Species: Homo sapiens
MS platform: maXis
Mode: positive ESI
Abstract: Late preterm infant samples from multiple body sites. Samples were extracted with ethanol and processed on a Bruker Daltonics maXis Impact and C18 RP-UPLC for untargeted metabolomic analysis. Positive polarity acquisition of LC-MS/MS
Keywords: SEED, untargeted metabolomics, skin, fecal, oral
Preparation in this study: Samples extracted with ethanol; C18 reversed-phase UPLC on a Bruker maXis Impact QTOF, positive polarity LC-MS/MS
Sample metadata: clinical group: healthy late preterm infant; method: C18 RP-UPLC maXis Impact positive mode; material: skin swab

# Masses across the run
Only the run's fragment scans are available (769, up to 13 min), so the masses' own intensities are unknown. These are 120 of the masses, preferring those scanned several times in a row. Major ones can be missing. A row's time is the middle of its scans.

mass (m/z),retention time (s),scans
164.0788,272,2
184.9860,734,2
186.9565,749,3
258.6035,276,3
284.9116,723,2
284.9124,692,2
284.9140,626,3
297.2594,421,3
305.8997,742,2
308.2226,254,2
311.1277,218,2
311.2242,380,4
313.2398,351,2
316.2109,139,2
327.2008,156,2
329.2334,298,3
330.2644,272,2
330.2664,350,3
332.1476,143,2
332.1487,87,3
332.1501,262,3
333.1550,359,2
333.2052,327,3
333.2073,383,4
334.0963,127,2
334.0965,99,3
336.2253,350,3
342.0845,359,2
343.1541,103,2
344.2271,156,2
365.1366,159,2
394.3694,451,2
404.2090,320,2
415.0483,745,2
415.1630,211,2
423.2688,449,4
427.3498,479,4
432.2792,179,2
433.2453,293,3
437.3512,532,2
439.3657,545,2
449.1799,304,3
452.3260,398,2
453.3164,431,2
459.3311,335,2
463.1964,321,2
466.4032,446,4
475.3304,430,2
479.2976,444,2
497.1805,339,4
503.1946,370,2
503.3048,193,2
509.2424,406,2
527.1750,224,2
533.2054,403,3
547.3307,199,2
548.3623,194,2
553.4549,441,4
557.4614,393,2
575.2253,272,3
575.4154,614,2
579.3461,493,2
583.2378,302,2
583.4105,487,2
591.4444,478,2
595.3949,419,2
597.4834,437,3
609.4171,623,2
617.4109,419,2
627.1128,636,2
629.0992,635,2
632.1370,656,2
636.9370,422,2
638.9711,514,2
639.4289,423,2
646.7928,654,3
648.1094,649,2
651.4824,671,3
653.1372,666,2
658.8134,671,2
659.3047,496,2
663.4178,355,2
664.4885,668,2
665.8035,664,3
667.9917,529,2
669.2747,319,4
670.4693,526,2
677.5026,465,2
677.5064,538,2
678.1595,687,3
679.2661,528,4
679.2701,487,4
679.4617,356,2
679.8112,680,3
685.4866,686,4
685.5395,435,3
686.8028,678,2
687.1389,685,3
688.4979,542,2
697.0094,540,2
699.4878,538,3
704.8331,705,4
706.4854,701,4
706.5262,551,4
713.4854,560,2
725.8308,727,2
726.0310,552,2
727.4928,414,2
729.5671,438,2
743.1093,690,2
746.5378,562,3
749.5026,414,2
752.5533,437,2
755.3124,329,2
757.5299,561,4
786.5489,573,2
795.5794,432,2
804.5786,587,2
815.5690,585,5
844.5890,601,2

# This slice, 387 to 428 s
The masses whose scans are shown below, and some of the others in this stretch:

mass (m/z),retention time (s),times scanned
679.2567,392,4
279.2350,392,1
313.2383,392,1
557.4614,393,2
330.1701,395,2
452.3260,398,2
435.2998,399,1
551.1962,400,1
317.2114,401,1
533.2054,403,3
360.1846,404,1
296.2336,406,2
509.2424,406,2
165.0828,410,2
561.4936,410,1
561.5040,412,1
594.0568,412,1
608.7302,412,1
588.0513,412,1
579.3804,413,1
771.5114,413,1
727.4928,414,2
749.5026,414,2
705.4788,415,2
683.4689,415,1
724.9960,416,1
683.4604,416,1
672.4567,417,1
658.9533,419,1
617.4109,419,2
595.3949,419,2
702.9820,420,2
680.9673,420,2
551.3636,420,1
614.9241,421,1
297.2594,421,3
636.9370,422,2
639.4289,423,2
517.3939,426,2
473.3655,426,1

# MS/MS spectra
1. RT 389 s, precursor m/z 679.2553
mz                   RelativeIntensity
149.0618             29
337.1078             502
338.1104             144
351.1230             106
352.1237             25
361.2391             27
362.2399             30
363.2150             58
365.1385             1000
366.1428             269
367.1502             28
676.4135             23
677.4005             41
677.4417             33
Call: Ion formula probably C38H40NaO10+. Another ion of the same compound would help confirm this. Estimated probability 0.70.

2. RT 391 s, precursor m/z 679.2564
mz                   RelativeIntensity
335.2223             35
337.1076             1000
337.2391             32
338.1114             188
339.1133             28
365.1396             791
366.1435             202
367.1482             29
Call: Ion formula probably C38H40NaO10+. Another ion of the same compound would help confirm this. Estimated probability 0.63.

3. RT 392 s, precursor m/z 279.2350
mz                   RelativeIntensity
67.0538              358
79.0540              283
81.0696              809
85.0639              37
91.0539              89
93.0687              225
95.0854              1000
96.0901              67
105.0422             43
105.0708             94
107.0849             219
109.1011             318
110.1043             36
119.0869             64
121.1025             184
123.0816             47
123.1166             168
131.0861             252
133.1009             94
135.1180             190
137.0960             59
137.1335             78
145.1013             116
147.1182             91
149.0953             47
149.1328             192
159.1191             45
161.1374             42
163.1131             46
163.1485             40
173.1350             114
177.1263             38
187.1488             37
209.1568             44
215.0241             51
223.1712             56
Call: Assigned ions: 95.0854 C7H11+, 81.0696 C6H9+, 67.0538 C5H7+. Likely the lipid FA 18:3 (C18H30O2, [M+H]+). Estimated probability 0.82.

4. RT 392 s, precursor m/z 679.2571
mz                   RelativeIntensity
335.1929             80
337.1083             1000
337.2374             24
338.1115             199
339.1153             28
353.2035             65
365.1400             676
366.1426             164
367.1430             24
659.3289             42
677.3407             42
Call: Ion formula probably C38H40NaO10+. Another ion of the same compound would help confirm this. Estimated probability 0.53.

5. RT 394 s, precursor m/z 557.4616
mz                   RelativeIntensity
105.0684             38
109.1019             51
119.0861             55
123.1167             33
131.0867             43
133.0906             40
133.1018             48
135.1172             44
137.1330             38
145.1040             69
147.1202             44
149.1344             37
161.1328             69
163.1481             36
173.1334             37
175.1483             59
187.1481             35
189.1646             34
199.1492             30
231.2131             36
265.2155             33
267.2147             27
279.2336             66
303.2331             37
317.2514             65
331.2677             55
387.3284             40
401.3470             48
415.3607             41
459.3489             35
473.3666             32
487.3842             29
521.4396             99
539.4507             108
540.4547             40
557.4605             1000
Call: Comes out with scan 3, and the two masses fit one molecule, C18H30O2, as [M+H]+ there and [2M+H]+ here. That would make the ion C36H61O4+.

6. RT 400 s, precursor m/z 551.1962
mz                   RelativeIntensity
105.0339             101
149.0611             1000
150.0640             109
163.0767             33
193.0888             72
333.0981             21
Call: Ion formula probably C30H31O10+. A better scan would help confirm this. Estimated probability 0.74.

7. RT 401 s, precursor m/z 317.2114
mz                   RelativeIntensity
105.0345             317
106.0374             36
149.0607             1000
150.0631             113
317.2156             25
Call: Ion formula probably C18H30NaO3+. Another ion of the same compound would help confirm this. Estimated probability 0.81.

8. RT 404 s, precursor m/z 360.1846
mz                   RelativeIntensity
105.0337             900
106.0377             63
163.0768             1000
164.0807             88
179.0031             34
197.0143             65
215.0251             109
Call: Fragment formulas: 163.0768 C10H11O2+, 105.0337 C7H5O+. [M+NH4]+ of C20H22O5; best candidate, uncertain: Di(propylene glycol) dibenzoate, CC(COCC(C)OC(=O)c1ccccc1)OC(=O)c1ccccc1. Estimated probability 0.62.
Candidates for C20H22O5 [M+NH4]+, with the chance of each:
  Di(propylene glycol) dibenzoate, CC(COCC(C)OC(=O)c1ccccc1)OC(=O)c1ccccc1: 62%
  2-(2-benzoyloxypropoxy)propyl benzoate, CC(COC(=O)c1ccccc1)OCC(C)OC(=O)c1ccccc1: 14%
  2-(1-benzoyloxypropan-2-yloxy)propyl benzoate, CC(COC(=O)c1ccccc1)OC(C)COC(=O)c1ccccc1: 6%
  3-(3-benzoyloxypropoxy)propyl benzoate, O=C(OCCCOCCCOC(=O)c1ccccc1)c1ccccc1: 4%
  other: 14%

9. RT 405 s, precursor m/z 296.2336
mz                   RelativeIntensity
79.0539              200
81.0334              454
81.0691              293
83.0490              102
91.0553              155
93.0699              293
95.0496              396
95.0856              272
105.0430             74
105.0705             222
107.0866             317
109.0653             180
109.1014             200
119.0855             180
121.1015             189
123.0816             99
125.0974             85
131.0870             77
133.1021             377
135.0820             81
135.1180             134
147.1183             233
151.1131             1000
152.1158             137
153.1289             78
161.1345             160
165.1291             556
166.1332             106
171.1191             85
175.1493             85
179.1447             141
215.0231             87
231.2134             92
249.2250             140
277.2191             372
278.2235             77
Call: Tentatively the lipid FA 18:3;O (C18H30O3, [M+H]+). What was isolated is the M+1 isotope of that ion. Estimated probability 0.58.

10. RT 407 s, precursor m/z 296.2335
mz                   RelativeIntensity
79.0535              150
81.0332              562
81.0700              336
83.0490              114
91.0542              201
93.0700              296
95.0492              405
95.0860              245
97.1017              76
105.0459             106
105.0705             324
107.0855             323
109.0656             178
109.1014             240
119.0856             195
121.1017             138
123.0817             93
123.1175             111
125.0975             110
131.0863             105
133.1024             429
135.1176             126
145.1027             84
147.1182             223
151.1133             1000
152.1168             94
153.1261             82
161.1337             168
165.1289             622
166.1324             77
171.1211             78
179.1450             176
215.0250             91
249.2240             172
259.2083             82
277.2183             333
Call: Tentatively the lipid FA 18:3;O (C18H30O3, [M+H]+). What was isolated is the M+1 isotope of that ion. Estimated probability 0.64.

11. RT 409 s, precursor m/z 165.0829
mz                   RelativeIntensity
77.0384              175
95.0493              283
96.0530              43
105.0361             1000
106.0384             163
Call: Ion formula probably C10H11O2+. What was isolated is the M+2 isotope of that ion.

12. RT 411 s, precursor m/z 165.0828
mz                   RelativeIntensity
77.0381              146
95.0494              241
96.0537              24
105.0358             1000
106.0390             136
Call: Ion formula probably C10H11O2+. What was isolated is the M+2 isotope of that ion.

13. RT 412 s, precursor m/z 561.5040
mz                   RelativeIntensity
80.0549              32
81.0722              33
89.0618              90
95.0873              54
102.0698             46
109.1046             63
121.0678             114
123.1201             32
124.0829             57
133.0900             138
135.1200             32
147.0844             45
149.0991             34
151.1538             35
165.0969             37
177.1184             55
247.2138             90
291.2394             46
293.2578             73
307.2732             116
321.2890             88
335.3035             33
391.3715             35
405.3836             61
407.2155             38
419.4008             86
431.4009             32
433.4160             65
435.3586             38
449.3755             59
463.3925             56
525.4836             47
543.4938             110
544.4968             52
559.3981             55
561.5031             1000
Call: Precursor loses H2O to 543.4938, 2 H2O to 525.4836. Small ions: 95.0873 C7H11+, 89.0618 C4H9O2+.

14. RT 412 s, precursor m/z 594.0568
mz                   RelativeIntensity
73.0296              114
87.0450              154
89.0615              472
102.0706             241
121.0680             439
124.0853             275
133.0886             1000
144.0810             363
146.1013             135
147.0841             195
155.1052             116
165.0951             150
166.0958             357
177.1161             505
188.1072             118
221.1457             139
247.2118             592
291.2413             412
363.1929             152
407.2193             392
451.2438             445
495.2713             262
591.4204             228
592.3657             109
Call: Small ions: 89.0615 C4H9O2+, 87.0450 C4H7O2+, 73.0296 C3H5O2+.

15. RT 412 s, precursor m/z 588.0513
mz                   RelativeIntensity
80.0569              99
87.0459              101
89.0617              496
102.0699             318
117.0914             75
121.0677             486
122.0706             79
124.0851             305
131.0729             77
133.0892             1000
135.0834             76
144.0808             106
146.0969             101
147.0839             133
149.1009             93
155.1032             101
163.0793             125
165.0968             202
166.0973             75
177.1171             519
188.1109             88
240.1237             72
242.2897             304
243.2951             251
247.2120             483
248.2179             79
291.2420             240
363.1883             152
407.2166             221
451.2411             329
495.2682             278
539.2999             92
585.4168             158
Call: Small ions: 89.0617 C4H9O2+, 87.0459 C4H7O2+.

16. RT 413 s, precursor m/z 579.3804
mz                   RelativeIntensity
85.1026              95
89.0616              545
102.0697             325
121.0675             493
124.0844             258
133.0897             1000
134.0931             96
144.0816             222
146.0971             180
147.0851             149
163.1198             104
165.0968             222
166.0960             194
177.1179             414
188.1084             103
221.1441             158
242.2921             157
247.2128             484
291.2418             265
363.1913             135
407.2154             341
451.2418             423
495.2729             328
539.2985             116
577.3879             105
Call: Small ions: 89.0616 C4H9O2+, 85.1026 C6H13+.

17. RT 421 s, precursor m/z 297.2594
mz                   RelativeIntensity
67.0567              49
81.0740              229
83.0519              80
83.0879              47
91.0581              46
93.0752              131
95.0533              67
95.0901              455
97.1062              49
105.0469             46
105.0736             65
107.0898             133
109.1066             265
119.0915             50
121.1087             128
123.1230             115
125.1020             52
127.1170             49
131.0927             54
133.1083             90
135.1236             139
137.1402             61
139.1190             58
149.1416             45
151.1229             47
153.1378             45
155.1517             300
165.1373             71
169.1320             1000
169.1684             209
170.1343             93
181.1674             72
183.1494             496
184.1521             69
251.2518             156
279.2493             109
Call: Precursor loses H2O to 279.2493, CH2O2 to 251.2518.

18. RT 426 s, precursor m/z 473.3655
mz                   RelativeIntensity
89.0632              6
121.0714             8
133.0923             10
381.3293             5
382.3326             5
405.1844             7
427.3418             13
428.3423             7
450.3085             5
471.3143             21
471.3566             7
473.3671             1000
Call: Ion formula probably C30H49O4+. A better scan would help confirm this.

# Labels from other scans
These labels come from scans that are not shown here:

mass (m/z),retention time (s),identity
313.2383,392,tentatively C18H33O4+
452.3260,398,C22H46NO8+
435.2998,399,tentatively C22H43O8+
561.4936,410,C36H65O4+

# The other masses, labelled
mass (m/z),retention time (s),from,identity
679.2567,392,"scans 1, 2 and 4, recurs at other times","tentatively C38H40NaO10+ (perhaps background, or a peak's tail)"
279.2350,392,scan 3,"likely FA 18:3, C18H30O2 [M+H]+"
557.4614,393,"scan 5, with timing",probably [2M+H]+ of the molecule that gives 279.2350 (likely FA 18:3)
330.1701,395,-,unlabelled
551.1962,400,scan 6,tentatively C30H31O10+
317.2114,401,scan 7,tentatively C18H30NaO3+
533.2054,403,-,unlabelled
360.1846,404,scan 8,"tentatively Di(propylene glycol) dibenzoate, C20H22O5 [M+NH4]+, usually a lab contaminant"
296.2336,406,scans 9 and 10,perhaps an isotope peak of C18H31O3+
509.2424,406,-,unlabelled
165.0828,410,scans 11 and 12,perhaps an isotope peak of C10H11O2+
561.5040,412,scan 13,unlabelled
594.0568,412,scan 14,unlabelled
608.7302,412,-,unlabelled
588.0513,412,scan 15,unlabelled
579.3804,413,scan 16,unlabelled
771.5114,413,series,"likely a PEG-type polymer or detergent, one of a series with steps of C2H4O"
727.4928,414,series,"likely a PEG-type polymer or detergent, one of a series with steps of C2H4O"
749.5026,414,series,"likely a PEG-type polymer or detergent, one of a series with steps of C2H4O"
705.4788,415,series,"likely a PEG-type polymer or detergent, one of a series with steps of C2H4O"
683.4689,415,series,"likely a PEG-type polymer or detergent, one of a series with steps of C2H4O"
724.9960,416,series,"likely a PEG-type polymer or detergent, one of a series with steps of C2H4O"
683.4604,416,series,"likely a PEG-type polymer or detergent, one of a series with steps of C2H4O"
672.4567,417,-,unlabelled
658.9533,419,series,"likely a PEG-type polymer or detergent, one of a series with steps of C2H4O"
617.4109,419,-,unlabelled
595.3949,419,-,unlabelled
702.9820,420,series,"likely a PEG-type polymer or detergent, one of a series with steps of C2H4O"
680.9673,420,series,"likely a PEG-type polymer or detergent, one of a series with steps of C2H4O"
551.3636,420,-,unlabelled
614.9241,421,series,"likely a PEG-type polymer or detergent, one of a series with steps of C2H4O"
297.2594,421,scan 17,unlabelled
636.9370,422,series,"likely a PEG-type polymer or detergent, one of a series with steps of C2H4O"
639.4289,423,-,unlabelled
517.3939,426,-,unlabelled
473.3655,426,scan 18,tentatively C30H49O4+

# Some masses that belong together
- At 392 s, 2 masses probably come from one molecule, likely FA 18:3 (C18H30O2): 279.2350 [M+H]+ and 557.4614 [2M+H]+.